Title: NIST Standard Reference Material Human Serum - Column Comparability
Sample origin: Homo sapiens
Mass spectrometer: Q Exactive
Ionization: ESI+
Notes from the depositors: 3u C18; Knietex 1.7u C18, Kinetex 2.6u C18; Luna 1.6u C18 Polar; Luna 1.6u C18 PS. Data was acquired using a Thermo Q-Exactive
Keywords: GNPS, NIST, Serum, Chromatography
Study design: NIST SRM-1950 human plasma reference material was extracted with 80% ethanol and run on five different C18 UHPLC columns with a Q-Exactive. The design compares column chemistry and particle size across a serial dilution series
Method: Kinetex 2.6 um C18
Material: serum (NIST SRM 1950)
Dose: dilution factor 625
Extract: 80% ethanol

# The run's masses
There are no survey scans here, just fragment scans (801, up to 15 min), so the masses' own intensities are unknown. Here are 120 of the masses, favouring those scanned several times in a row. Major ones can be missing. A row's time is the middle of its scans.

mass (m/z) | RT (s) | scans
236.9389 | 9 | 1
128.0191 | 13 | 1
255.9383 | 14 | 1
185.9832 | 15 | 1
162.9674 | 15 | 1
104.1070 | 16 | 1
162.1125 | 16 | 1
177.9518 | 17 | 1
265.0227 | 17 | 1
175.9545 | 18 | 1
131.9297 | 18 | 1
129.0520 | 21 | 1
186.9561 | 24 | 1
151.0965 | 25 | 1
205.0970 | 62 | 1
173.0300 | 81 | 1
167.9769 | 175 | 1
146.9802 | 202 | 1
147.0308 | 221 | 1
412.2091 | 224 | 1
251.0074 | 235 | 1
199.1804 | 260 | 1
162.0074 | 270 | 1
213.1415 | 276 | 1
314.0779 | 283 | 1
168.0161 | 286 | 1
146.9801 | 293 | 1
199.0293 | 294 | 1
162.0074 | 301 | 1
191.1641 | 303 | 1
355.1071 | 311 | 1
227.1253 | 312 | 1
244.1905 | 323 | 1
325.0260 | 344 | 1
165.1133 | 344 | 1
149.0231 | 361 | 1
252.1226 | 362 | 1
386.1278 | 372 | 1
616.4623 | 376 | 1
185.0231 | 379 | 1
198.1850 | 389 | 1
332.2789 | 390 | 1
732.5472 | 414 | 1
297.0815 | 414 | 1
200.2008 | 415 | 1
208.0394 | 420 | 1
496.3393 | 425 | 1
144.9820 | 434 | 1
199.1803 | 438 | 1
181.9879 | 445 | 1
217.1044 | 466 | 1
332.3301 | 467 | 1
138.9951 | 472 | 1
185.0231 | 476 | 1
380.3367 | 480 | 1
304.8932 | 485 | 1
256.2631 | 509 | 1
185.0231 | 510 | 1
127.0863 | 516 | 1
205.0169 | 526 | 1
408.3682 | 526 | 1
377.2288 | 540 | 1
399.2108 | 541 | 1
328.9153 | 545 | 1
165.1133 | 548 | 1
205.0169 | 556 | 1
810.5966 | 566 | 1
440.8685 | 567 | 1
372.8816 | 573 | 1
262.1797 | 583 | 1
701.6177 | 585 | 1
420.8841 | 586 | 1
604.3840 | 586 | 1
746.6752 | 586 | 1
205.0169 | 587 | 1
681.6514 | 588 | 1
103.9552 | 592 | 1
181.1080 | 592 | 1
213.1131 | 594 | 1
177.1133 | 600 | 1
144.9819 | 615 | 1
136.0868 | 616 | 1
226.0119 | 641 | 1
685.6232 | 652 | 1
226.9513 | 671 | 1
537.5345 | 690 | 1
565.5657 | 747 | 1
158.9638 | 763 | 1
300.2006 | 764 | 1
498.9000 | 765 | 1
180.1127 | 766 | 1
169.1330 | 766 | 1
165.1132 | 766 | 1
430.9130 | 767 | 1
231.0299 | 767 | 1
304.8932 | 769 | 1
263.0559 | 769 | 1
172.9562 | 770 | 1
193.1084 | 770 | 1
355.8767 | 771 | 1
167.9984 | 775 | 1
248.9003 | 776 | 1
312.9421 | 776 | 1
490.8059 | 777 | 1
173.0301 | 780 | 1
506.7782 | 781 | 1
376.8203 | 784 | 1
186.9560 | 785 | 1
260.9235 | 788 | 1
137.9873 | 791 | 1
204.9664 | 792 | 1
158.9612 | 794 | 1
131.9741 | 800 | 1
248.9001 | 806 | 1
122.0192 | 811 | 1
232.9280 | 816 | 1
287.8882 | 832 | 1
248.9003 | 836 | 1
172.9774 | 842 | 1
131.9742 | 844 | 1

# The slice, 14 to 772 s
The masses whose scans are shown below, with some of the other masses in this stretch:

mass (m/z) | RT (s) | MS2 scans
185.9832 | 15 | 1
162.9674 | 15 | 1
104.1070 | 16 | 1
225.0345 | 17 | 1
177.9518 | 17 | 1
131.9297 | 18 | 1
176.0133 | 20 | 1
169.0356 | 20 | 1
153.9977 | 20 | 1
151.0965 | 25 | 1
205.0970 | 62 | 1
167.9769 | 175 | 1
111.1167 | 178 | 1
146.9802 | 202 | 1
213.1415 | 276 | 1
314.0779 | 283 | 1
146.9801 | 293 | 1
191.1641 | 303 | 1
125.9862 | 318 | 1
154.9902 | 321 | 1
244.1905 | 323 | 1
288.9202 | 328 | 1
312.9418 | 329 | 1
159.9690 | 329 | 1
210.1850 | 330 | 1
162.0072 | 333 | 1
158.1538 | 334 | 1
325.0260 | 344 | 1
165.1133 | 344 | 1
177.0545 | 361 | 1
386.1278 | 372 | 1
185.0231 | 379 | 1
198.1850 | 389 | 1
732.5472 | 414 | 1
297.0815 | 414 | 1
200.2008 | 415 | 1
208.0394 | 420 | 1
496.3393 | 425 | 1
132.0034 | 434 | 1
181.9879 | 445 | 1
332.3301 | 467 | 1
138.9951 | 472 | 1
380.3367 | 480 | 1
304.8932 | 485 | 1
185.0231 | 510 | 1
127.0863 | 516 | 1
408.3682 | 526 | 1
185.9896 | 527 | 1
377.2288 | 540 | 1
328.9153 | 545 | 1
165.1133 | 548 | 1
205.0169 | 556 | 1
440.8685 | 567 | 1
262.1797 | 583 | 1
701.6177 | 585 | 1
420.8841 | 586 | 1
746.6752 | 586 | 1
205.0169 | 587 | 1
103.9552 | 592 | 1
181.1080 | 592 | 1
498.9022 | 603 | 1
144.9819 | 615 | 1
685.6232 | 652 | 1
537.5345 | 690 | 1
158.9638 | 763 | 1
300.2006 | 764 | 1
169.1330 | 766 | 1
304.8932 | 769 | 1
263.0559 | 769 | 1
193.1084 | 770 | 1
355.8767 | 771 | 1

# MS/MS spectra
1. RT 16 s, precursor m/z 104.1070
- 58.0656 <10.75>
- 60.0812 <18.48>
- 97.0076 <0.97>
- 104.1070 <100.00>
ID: Composition C5H14NO+; not identified further. (p = 1.00).
Annotated peaks:
  58.0656 C3H8N+ loss of C2H6O
  60.0812 C3H10N+ loss of C2H4O
  104.1070 precursor

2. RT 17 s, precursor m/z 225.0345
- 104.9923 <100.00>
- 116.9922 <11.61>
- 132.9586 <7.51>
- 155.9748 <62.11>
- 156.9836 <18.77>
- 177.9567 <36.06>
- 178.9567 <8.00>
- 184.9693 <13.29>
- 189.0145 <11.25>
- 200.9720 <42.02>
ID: Likely inorganic or metal-containing ion. (p = 0.65)

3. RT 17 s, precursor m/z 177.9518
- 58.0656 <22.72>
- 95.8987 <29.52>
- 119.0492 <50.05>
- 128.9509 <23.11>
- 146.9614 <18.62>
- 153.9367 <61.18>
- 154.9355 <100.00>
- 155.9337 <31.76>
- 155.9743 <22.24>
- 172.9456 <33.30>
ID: Likely inorganic or metal-containing ion. (p = 0.80)

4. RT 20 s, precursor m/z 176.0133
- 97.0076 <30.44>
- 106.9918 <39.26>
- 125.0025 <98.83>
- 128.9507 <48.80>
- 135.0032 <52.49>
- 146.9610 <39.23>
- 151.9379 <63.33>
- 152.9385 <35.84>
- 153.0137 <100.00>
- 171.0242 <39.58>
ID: Reads as calcium adduct ion (CaC6H6N3O+). A better scan would help confirm this. (p = 0.81)

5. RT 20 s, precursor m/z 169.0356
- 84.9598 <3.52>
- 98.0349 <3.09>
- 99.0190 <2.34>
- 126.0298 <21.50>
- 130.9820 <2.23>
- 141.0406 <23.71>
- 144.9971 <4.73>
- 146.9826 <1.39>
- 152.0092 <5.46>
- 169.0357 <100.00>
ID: Likely Uric acid, O=c1[nH]c(=O)c2[nH]c(O)nc2[nH]1 (C5H4N4O3, [M+H]+). (p = 0.87).
Annotated peaks:
  98.0349 C3H4N3O+ loss of C2HNO2
  99.0190 C3H3N2O2+ loss of C2H2N2O
  126.0298 C4H4N3O2+ loss of HNCO
  141.0406 C4H5N4O2+ loss of CO
  169.0357 precursor
Candidates for C5H4N4O3 [M+H]+, with the chance of each:
  Uric acid, O=c1[nH]c(=O)c2[nH]c(O)nc2[nH]1 (87%)
  2,4-dihydro-1H-pyrazolo[4,3-d]pyrimidine-3,5,7-trione, O=c1[nH]c(=O)c2[nH][nH]c(=O)c2[nH]1 (4%)
  not listed (9%)

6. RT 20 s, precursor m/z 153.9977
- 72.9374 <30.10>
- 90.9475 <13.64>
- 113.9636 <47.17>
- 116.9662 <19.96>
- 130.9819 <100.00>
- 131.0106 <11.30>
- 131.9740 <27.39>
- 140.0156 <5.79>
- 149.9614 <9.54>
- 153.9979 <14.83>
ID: Likely inorganic or metal-containing ion. (p = 0.80)

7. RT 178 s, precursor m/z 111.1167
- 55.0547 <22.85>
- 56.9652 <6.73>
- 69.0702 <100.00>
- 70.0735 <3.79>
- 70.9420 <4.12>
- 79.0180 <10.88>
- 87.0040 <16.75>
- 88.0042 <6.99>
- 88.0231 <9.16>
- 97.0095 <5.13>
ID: Composition C8H15+; not identified further. (p = 0.99).
Annotated peaks:
  55.0547 C4H7+ loss of C4H8
  69.0702 C5H9+ loss of C3H6

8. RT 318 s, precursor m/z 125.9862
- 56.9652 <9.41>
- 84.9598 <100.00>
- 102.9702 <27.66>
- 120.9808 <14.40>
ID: Reads as calcium adduct ion (CaC3H4NO2+). (p = 0.65)

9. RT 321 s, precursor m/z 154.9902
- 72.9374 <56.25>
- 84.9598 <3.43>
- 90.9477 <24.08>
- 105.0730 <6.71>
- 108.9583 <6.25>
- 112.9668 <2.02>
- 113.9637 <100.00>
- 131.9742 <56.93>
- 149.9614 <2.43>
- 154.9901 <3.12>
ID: Likely inorganic or metal-containing ion. (p = 0.80)

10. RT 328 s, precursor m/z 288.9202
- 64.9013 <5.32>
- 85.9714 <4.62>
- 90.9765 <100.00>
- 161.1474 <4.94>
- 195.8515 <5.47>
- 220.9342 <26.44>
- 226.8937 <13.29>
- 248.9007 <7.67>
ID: Likely inorganic or metal-containing ion. (p = 0.80)

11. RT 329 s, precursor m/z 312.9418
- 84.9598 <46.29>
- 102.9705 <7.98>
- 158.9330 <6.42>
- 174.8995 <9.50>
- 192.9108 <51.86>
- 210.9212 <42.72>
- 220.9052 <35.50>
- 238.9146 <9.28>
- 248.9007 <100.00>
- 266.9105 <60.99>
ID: Likely inorganic or metal-containing ion. (p = 0.80)

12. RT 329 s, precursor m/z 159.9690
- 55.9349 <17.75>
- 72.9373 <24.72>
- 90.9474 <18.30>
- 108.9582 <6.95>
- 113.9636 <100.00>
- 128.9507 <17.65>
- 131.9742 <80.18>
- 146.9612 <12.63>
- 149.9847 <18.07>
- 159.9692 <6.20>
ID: Likely inorganic or metal-containing ion. (p = 0.80)

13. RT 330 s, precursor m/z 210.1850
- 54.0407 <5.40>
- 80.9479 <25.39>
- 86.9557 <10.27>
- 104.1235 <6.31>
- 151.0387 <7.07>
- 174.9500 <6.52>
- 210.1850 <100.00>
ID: Composition C13H24NO+; not identified further. A better scan would help confirm this.

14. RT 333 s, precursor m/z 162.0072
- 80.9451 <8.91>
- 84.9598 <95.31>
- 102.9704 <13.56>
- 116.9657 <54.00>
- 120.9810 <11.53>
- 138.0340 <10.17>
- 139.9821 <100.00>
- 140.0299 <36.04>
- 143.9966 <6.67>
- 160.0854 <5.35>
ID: Likely inorganic or metal-containing ion. (p = 0.80)

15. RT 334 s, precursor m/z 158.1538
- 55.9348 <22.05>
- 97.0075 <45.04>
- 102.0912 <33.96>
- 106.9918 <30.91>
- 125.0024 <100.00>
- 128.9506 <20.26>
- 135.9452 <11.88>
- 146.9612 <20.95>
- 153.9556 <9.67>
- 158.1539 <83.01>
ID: Best ion formula, uncertain: C9H20NO+. Much of the strong signal is not assigned to this ion.

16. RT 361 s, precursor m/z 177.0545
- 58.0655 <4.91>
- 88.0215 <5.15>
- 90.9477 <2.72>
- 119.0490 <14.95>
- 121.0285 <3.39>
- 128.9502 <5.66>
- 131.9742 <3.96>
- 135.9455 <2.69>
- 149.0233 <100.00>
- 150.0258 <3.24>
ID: Composition C10H9O3+; not identified further. Possibly formed in the source. (p = 0.95).
Annotated peaks:
  119.0490 C8H7O+ loss of C2H2O2
  149.0233 C8H5O3+ loss of C2H4

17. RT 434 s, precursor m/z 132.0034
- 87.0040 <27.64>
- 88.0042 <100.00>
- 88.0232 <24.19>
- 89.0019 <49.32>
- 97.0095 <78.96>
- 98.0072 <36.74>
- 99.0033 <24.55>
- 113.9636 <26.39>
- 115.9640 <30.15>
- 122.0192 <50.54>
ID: Unassigned.

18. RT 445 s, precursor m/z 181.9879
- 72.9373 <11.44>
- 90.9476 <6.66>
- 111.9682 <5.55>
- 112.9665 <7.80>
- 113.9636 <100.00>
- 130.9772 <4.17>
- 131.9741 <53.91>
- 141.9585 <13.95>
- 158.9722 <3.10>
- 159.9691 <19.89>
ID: Likely inorganic or metal-containing ion. (p = 0.80)

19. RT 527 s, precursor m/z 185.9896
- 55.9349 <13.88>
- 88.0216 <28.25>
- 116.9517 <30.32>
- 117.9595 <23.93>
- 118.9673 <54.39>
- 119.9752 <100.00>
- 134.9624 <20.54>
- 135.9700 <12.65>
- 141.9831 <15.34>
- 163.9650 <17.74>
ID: Likely inorganic or metal-containing ion. (p = 0.80)

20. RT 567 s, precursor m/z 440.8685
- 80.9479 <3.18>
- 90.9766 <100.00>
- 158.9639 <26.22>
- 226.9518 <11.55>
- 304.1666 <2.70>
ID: Likely inorganic or metal-containing ion. (p = 0.80)

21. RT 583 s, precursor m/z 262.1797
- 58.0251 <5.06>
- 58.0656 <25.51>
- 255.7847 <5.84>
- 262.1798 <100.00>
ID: Composition C16H24NO2+; not identified further. (p = 0.93).
Annotated peaks:
  58.0656 C3H8N+
  262.1798 precursor

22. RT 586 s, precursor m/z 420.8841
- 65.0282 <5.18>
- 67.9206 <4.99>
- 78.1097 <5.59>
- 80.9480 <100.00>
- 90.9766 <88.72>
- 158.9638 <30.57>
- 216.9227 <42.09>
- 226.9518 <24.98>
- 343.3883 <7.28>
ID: Likely inorganic or metal-containing ion. (p = 0.80)

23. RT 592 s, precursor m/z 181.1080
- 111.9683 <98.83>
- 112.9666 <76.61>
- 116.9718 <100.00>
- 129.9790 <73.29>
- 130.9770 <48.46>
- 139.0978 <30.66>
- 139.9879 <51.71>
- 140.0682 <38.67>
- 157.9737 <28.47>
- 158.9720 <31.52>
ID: Best ion formula, uncertain: C8H13N4O+. This spectrum alone may not be enough to confirm it. Much of the strong signal is not assigned to this ion.

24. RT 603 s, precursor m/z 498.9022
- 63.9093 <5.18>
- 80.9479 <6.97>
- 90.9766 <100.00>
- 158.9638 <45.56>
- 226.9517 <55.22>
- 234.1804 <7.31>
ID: Likely salt cluster ion. (p = 0.96)

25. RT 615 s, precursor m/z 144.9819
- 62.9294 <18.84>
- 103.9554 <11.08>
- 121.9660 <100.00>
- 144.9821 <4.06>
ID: Likely inorganic or metal-containing ion. (p = 0.80)

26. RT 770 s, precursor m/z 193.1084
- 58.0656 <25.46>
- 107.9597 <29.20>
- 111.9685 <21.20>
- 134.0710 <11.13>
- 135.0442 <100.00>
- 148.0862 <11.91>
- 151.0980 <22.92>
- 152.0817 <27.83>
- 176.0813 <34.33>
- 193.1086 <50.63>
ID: Best ion formula, uncertain: C9H13N4O+. This spectrum alone may not be enough to confirm it.

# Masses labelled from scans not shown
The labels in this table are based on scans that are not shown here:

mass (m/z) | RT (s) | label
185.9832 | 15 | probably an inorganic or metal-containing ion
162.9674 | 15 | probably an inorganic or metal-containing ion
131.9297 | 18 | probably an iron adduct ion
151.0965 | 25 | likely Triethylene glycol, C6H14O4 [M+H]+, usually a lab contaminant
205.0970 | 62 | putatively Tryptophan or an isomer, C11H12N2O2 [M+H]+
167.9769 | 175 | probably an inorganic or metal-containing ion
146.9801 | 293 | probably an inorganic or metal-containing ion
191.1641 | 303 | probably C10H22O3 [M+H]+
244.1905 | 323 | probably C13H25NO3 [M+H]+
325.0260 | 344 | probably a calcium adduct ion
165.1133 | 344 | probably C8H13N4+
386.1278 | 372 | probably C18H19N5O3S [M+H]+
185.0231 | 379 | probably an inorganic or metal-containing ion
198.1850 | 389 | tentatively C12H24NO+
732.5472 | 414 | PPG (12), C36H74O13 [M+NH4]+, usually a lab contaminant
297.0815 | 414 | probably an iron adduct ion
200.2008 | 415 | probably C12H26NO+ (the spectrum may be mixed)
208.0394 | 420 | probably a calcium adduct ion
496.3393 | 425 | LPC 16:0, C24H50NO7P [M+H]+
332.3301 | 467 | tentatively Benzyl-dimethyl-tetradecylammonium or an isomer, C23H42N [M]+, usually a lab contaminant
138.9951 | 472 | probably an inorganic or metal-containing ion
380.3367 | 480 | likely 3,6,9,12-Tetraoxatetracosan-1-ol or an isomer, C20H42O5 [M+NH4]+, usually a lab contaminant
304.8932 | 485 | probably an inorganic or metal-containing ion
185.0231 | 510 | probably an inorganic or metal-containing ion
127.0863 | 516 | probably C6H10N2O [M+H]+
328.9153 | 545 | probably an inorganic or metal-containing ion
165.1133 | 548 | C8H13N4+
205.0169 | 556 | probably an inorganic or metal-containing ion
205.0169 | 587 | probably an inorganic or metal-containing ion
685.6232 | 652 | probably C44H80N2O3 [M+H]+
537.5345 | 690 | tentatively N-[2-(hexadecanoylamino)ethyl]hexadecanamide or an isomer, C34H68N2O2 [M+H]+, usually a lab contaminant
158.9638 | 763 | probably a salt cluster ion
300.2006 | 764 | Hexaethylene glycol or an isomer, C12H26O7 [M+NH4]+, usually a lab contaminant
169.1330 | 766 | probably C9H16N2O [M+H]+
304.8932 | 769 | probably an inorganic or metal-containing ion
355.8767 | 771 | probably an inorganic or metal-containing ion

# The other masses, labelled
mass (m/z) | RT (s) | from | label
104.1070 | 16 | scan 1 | C5H14NO+
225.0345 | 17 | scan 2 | probably an inorganic or metal-containing ion
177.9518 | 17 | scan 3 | probably an inorganic or metal-containing ion
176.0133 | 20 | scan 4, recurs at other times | probably a calcium adduct ion (perhaps background, or a peak's tail)
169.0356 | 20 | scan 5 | likely Uric acid, C5H4N4O3 [M+H]+
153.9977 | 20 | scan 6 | probably an inorganic or metal-containing ion
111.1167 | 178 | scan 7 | C8H15+
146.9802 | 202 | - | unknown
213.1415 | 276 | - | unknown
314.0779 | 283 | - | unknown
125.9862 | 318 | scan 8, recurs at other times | probably a calcium adduct ion (perhaps background, or a peak's tail)
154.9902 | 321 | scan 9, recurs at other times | probably an inorganic or metal-containing ion (perhaps background, or a peak's tail)
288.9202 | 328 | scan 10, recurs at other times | probably an inorganic or metal-containing ion (perhaps background, or a peak's tail)
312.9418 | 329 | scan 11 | probably an inorganic or metal-containing ion
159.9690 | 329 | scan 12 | probably an inorganic or metal-containing ion
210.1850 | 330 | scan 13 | probably C13H24NO+
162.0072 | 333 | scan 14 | probably an inorganic or metal-containing ion
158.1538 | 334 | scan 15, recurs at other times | tentatively C9H20NO+ (the spectrum may be mixed) (perhaps background, or a peak's tail)
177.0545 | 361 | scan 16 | probably C10H9O3+
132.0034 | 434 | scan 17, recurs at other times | unknown (perhaps background, or a peak's tail)
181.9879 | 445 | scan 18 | probably an inorganic or metal-containing ion
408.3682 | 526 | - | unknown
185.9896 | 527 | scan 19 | probably an inorganic or metal-containing ion
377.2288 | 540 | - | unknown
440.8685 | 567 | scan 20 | probably an inorganic or metal-containing ion
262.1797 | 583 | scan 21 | C16H24NO2+
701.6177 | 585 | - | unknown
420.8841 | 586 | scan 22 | probably an inorganic or metal-containing ion
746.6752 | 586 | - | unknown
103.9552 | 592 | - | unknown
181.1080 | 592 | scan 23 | tentatively C8H13N4O+ (the spectrum may be mixed)
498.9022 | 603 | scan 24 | probably a salt cluster ion
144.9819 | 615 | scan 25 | probably an inorganic or metal-containing ion
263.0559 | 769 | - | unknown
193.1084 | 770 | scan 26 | tentatively C9H13N4O+